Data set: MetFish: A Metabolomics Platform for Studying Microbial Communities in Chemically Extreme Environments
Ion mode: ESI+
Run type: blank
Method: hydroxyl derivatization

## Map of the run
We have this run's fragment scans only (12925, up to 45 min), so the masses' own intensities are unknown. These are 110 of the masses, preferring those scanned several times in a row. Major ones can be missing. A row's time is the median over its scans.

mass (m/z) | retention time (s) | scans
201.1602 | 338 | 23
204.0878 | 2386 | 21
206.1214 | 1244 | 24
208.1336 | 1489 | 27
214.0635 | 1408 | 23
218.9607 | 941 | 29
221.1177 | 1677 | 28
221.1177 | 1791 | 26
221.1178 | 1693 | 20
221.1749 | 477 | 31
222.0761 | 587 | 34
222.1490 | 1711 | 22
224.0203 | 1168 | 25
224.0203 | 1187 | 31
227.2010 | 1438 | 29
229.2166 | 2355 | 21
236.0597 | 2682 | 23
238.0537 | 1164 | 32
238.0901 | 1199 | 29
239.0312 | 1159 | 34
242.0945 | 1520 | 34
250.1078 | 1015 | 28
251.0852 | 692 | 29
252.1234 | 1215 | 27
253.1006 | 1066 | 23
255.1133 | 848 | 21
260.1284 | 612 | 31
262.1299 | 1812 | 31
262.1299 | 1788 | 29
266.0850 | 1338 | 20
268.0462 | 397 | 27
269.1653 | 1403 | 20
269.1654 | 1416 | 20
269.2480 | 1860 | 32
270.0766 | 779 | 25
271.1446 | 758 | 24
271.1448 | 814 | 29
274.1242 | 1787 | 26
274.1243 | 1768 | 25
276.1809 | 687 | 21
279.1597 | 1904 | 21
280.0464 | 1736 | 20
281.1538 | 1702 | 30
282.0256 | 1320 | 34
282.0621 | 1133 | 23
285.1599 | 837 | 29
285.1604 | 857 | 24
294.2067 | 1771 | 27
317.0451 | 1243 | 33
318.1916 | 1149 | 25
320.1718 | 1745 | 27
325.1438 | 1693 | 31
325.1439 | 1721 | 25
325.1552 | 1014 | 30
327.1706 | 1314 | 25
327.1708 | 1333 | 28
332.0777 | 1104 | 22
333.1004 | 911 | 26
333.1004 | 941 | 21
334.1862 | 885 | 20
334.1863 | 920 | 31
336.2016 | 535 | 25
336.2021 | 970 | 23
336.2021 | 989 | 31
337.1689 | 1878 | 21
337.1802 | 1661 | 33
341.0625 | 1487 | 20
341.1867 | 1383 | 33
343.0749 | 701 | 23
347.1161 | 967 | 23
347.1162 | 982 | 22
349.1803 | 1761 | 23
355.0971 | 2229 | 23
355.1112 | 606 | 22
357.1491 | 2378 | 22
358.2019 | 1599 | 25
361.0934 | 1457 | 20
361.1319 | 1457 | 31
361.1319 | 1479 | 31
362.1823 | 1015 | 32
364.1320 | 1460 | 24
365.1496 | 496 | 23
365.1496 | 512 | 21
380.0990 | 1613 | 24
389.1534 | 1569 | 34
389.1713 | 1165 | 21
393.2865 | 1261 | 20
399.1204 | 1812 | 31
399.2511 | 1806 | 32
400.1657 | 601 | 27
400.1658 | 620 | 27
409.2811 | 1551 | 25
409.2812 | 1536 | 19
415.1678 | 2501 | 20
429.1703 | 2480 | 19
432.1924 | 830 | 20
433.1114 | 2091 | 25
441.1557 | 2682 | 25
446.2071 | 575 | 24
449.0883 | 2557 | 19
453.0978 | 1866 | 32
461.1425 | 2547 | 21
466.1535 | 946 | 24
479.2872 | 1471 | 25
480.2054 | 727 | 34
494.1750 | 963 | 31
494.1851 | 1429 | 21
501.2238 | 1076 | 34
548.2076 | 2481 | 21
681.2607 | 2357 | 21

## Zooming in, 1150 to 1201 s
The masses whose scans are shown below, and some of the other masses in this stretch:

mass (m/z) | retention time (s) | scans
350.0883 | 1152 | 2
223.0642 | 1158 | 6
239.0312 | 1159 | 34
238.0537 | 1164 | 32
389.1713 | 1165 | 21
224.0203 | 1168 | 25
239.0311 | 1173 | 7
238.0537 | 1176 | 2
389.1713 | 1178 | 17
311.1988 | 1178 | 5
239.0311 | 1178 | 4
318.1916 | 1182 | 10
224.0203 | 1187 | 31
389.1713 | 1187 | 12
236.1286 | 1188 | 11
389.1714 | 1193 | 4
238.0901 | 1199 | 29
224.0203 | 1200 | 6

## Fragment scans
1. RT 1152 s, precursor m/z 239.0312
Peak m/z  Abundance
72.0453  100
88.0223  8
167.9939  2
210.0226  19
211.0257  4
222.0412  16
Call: C10H11N2OS2+; most likely C10H10N2OS2 as [M+H]+. No structure assigned.
Peak assignments:
88.0223 C3H6NS+
72.0453 C3H6NO+
Ranked candidates for C10H10N2OS2 [M+H]+:
38% S-(1,3-benzothiazol-2-yl) N,N-dimethylcarbamothioate, CN(C)C(=O)Sc1nc2ccccc2s1
62% not listed

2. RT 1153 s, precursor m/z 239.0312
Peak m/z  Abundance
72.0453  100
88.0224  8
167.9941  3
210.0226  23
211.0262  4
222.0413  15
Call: C10H11N2OS2+; most likely C10H10N2OS2 as [M+H]+. No structure assigned.
Peak assignments:
88.0224 C3H6NS+
72.0453 C3H6NO+
Ranked candidates for C10H10N2OS2 [M+H]+:
38% S-(1,3-benzothiazol-2-yl) N,N-dimethylcarbamothioate, CN(C)C(=O)Sc1nc2ccccc2s1
62% not listed

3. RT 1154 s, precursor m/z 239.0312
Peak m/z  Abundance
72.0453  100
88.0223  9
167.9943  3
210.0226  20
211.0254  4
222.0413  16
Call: C10H11N2OS2+; most likely C10H10N2OS2 as [M+H]+. No structure assigned.
Peak assignments:
88.0223 C3H6NS+
72.0453 C3H6NO+
Ranked candidates for C10H10N2OS2 [M+H]+:
38% S-(1,3-benzothiazol-2-yl) N,N-dimethylcarbamothioate, CN(C)C(=O)Sc1nc2ccccc2s1
62% not listed

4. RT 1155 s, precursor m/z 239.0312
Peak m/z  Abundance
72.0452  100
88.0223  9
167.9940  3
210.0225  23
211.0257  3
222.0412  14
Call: C10H11N2OS2+; most likely C10H10N2OS2 as [M+H]+. No structure assigned.
Peak assignments:
88.0223 C3H6NS+
72.0452 C3H6NO+
Ranked candidates for C10H10N2OS2 [M+H]+:
38% S-(1,3-benzothiazol-2-yl) N,N-dimethylcarbamothioate, CN(C)C(=O)Sc1nc2ccccc2s1
62% not listed

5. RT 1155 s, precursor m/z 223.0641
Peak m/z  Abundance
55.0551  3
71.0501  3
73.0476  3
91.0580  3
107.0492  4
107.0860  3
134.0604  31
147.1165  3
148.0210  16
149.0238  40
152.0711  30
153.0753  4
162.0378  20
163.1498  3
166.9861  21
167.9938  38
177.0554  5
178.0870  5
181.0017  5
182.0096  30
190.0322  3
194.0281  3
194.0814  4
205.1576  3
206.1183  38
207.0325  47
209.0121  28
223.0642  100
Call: Low-mass fragments fit 107.0860 C8H11+, 71.0501 C4H7O+, 55.0551 C4H7+. Formula: undetermined. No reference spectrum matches.

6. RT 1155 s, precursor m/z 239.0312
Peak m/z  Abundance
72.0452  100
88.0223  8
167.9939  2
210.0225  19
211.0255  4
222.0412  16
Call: C10H11N2OS2+; most likely C10H10N2OS2 as [M+H]+. No structure assigned.
Peak assignments:
88.0223 C3H6NS+
72.0452 C3H6NO+
Ranked candidates for C10H10N2OS2 [M+H]+:
38% S-(1,3-benzothiazol-2-yl) N,N-dimethylcarbamothioate, CN(C)C(=O)Sc1nc2ccccc2s1
62% not listed

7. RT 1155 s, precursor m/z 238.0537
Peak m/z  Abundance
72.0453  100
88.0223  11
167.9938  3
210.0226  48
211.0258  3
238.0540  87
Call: Losses from the precursor: C2H4 to 210.0226. Candidate ion formulas, none certain: C11H12NO3S+ 0.86. Top candidate: [M+H]+ of C11H11NO3S. Under C11H12NO3S+: assigned ions: 210.0226 C9H8NO3S+, 88.0223 C3H6NS+, 72.0453 C3H6NO+. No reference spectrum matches.

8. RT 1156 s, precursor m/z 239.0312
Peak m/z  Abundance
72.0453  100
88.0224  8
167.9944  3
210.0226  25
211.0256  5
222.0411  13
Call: C10H11N2OS2+; most likely C10H10N2OS2 as [M+H]+. No structure assigned.
Peak assignments:
88.0224 C3H6NS+
72.0453 C3H6NO+
Ranked candidates for C10H10N2OS2 [M+H]+:
38% S-(1,3-benzothiazol-2-yl) N,N-dimethylcarbamothioate, CN(C)C(=O)Sc1nc2ccccc2s1
62% not listed

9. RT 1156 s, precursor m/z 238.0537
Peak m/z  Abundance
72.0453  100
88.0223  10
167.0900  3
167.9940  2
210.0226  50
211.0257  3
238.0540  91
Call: Losses from the precursor: C2H4 to 210.0226. Candidate ion formulas, none certain: C11H12NO3S+ 0.86. Top candidate: [M+H]+ of C11H11NO3S. Under C11H12NO3S+: assigned product ions: 210.0226 C9H8NO3S+, 88.0223 C3H6NS+, 72.0453 C3H6NO+. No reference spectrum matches.

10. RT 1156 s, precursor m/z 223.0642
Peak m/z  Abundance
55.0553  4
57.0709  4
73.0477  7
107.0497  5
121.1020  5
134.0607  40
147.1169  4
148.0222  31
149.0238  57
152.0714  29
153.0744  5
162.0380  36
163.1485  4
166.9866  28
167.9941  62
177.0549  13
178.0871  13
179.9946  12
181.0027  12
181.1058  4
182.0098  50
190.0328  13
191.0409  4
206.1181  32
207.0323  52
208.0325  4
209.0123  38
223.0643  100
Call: Low-mass fragments fit 107.0497 C7H7O+, 57.0709 C4H9+. Formula: undetermined. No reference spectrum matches.

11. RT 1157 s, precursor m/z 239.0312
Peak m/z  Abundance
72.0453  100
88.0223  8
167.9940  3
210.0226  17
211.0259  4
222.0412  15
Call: C10H11N2OS2+; most likely C10H10N2OS2 as [M+H]+. No structure assigned.
Peak assignments:
88.0223 C3H6NS+
72.0453 C3H6NO+
Ranked candidates for C10H10N2OS2 [M+H]+:
38% S-(1,3-benzothiazol-2-yl) N,N-dimethylcarbamothioate, CN(C)C(=O)Sc1nc2ccccc2s1
62% not listed

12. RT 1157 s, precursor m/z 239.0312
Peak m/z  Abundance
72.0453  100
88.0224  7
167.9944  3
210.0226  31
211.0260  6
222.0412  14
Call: C10H11N2OS2+; most likely C10H10N2OS2 as [M+H]+. No structure assigned.
Peak assignments:
88.0224 C3H6NS+
72.0453 C3H6NO+
Ranked candidates for C10H10N2OS2 [M+H]+:
38% S-(1,3-benzothiazol-2-yl) N,N-dimethylcarbamothioate, CN(C)C(=O)Sc1nc2ccccc2s1
62% not listed

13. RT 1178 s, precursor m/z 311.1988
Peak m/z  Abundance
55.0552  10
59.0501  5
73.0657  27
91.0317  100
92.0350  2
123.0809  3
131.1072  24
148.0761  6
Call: Low-mass fragments fit 73.0657 C4H9O+, 59.0501 C3H7O+, 55.0552 C4H7+. Candidate ion formulas, none certain: C14H32O5P+ 0.49. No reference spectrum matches.

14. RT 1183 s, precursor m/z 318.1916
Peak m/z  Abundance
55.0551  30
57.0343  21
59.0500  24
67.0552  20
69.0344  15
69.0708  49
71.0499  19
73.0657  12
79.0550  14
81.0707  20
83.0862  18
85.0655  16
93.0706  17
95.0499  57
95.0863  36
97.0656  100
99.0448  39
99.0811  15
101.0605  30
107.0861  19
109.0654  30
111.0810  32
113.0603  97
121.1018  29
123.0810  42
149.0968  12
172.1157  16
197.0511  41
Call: C15H28NO6+; most likely C15H24O6 as [M+NH4]+. No structure assigned.
Peak assignments:
149.0968 C10H13O+
123.0810 C8H11O+
121.1018 C9H13+
113.0603 C6H9O2+
111.0810 C7H11O+
109.0654 C7H9O+
107.0861 C8H11+
101.0605 C5H9O2+
99.0811 C6H11O+
99.0448 C5H7O2+
97.0656 C6H9O+
95.0863 C7H11+
95.0499 C6H7O+
93.0706 C7H9+
85.0655 C5H9O+
83.0862 C6H11+
81.0707 C6H9+
79.0550 C6H7+
73.0657 C4H9O+
71.0499 C4H7O+
69.0708 C5H9+
69.0344 C4H5O+
67.0552 C5H7+
59.0500 C3H7O+
57.0343 C3H5O+
55.0551 C4H7+

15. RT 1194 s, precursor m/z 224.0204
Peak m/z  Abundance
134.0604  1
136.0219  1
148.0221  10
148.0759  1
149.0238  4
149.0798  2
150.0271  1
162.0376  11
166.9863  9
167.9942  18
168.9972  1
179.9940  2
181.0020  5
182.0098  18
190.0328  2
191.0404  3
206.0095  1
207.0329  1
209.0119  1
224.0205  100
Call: Likely 1-(1,3-benzothiazol-2-ylsulfanyl)propan-2-one, CC(=O)CSc1nc2ccccc2s1 (C10H9NOS2, [M+H]+). Likely class: Benzothiazoles.
Peak assignments:
224.0205 C10H10NOS2+ precursor
191.0404 C10H9NOS+•
190.0328 C10H8NOS+
182.0098 C8H8NS2+
181.0020 C8H7NS2+•
179.9940 C8H6NS2+
167.9942 C7H6NS2+ (*Sc1nc2ccccc2s1)
166.9863 C7H5NS2+•
162.0376 C9H8NS+
148.0221 C8H6NS+
136.0219 C7H6NS+ (*c1nc2ccccc2s1)
134.0604 C8H8NO+
Ranked candidates for C10H9NOS2 [M+H]+:
76% 1-(1,3-benzothiazol-2-ylsulfanyl)propan-2-one, CC(=O)CSc1nc2ccccc2s1
24% not listed

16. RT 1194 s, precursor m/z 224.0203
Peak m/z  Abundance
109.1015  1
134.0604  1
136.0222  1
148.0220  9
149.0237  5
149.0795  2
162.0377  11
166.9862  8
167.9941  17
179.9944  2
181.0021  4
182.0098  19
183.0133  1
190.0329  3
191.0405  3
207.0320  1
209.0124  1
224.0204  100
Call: Likely 1-(1,3-benzothiazol-2-ylsulfanyl)propan-2-one, CC(=O)CSc1nc2ccccc2s1 (C10H9NOS2, [M+H]+). Likely class: Benzothiazoles.
Peak assignments:
224.0204 C10H10NOS2+ precursor
191.0405 C10H9NOS+•
190.0329 C10H8NOS+
182.0098 C8H8NS2+
181.0021 C8H7NS2+•
179.9944 C8H6NS2+
167.9941 C7H6NS2+ (*Sc1nc2ccccc2s1)
166.9862 C7H5NS2+•
162.0377 C9H8NS+
148.0220 C8H6NS+
134.0604 C8H8NO+
Ranked candidates for C10H9NOS2 [M+H]+:
76% 1-(1,3-benzothiazol-2-ylsulfanyl)propan-2-one, CC(=O)CSc1nc2ccccc2s1
24% not listed

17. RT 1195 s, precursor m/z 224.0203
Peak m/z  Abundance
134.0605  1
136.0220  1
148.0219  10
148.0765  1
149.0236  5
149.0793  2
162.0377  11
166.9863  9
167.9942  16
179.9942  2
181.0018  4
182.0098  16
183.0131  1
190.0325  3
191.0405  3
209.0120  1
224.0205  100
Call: Likely 1-(1,3-benzothiazol-2-ylsulfanyl)propan-2-one, CC(=O)CSc1nc2ccccc2s1 (C10H9NOS2, [M+H]+). Likely class: Benzothiazoles.
Peak assignments:
224.0205 C10H10NOS2+ precursor
191.0405 C10H9NOS+•
190.0325 C10H8NOS+
182.0098 C8H8NS2+
181.0018 C8H7NS2+•
179.9942 C8H6NS2+
167.9942 C7H6NS2+ (*Sc1nc2ccccc2s1)
166.9863 C7H5NS2+•
162.0377 C9H8NS+
148.0219 C8H6NS+
136.0220 C7H6NS+ (*c1nc2ccccc2s1)
134.0605 C8H8NO+
Ranked candidates for C10H9NOS2 [M+H]+:
76% 1-(1,3-benzothiazol-2-ylsulfanyl)propan-2-one, CC(=O)CSc1nc2ccccc2s1
24% not listed

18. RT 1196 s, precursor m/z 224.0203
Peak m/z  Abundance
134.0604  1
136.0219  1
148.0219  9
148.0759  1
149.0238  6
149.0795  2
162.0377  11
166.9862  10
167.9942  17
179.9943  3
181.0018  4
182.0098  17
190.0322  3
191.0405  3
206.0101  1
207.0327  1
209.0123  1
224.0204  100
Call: Likely 1-(1,3-benzothiazol-2-ylsulfanyl)propan-2-one, CC(=O)CSc1nc2ccccc2s1 (C10H9NOS2, [M+H]+). Likely class: Benzothiazoles.
Peak assignments:
224.0204 C10H10NOS2+ precursor
191.0405 C10H9NOS+•
182.0098 C8H8NS2+
181.0018 C8H7NS2+•
179.9943 C8H6NS2+
167.9942 C7H6NS2+ (*Sc1nc2ccccc2s1)
166.9862 C7H5NS2+•
162.0377 C9H8NS+
148.0759 C9H10NO+
148.0219 C8H6NS+
136.0219 C7H6NS+ (*c1nc2ccccc2s1)
134.0604 C8H8NO+
Ranked candidates for C10H9NOS2 [M+H]+:
76% 1-(1,3-benzothiazol-2-ylsulfanyl)propan-2-one, CC(=O)CSc1nc2ccccc2s1
24% not listed

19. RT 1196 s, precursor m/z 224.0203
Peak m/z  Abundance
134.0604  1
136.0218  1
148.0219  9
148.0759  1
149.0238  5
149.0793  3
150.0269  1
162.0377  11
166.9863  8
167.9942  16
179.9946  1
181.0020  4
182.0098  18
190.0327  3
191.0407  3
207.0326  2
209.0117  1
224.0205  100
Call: Likely 1-(1,3-benzothiazol-2-ylsulfanyl)propan-2-one, CC(=O)CSc1nc2ccccc2s1 (C10H9NOS2, [M+H]+).
Peak assignments:
224.0205 C10H10NOS2+ precursor
191.0407 C10H9NOS+•
190.0327 C10H8NOS+
182.0098 C8H8NS2+
181.0020 C8H7NS2+•
179.9946 C8H6NS2+
167.9942 C7H6NS2+ (*Sc1nc2ccccc2s1)
166.9863 C7H5NS2+•
162.0377 C9H8NS+
148.0759 C9H10NO+
148.0219 C8H6NS+
136.0218 C7H6NS+ (*c1nc2ccccc2s1)
134.0604 C8H8NO+
Ranked candidates for C10H9NOS2 [M+H]+:
75% 1-(1,3-benzothiazol-2-ylsulfanyl)propan-2-one, CC(=O)CSc1nc2ccccc2s1
25% not listed

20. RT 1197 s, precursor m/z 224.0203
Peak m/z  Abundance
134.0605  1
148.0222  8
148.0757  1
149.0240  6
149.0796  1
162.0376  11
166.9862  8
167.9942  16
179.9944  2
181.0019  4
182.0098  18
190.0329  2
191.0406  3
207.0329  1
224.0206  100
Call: Likely 1-(1,3-benzothiazol-2-ylsulfanyl)propan-2-one, CC(=O)CSc1nc2ccccc2s1 (C10H9NOS2, [M+H]+). Likely class: Benzothiazoles.
Peak assignments:
224.0206 C10H10NOS2+ precursor
191.0406 C10H9NOS+•
190.0329 C10H8NOS+
182.0098 C8H8NS2+
181.0019 C8H7NS2+•
179.9944 C8H6NS2+
167.9942 C7H6NS2+ (*Sc1nc2ccccc2s1)
166.9862 C7H5NS2+•
162.0376 C9H8NS+
148.0222 C8H6NS+
134.0605 C8H8NO+
Ranked candidates for C10H9NOS2 [M+H]+:
76% 1-(1,3-benzothiazol-2-ylsulfanyl)propan-2-one, CC(=O)CSc1nc2ccccc2s1
24% not listed

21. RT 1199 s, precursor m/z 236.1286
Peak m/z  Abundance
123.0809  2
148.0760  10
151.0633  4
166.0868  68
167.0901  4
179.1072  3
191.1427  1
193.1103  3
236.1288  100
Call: C13H18NO3+; most likely C13H17NO3 as [M+H]+. No structure assigned.
Peak assignments:
236.1288 C13H18NO3+ precursor
179.1072 C11H15O2+
166.0868 C9H12NO2+
148.0760 C9H10NO+
Ranked candidates for C13H17NO3 [M+H]+:
9% CN(C)c1ccc(C(=O)OCC=CCO)cc1 (in silico)
3% CC(=O)C(C)OC(=O)c1ccc(N(C)C)cc1 (in silico)
88% not listed

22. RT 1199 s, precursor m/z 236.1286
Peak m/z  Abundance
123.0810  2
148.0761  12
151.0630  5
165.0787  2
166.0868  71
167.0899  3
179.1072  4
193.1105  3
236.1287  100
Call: C13H18NO3+; most likely C13H17NO3 as [M+H]+. No structure assigned.
Peak assignments:
236.1287 C13H18NO3+ precursor
179.1072 C11H15O2+
166.0868 C9H12NO2+
148.0761 C9H10NO+
Ranked candidates for C13H17NO3 [M+H]+:
9% CN(C)c1ccc(C(=O)OCC=CCO)cc1 (in silico)
3% CC(=O)C(C)OC(=O)c1ccc(N(C)C)cc1 (in silico)
88% not listed

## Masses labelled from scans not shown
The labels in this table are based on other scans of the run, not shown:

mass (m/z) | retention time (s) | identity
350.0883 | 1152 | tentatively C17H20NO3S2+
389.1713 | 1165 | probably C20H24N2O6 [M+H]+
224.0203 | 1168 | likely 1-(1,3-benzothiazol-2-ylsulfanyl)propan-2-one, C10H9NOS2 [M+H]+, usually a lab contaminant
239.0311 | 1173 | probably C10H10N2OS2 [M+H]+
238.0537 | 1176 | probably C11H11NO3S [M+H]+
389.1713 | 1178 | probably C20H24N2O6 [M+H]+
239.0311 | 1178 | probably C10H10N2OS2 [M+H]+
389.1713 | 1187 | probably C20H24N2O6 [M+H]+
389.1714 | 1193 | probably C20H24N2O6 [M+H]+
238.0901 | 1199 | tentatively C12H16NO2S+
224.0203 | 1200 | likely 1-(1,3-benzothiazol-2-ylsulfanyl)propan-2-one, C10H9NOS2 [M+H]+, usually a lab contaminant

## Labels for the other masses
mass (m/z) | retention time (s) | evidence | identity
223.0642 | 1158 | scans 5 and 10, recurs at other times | no label (perhaps background, or a peak's tail)
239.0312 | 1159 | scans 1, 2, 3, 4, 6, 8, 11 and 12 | probably C10H10N2OS2 [M+H]+
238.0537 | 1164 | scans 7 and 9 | no label
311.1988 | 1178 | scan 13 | no label
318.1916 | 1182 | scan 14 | probably C15H24O6 [M+NH4]+
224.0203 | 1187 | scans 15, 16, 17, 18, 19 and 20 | likely 1-(1,3-benzothiazol-2-ylsulfanyl)propan-2-one, C10H9NOS2 [M+H]+, usually a lab contaminant
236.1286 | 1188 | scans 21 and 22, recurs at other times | probably C13H17NO3 [M+H]+ (perhaps background, or a peak's tail)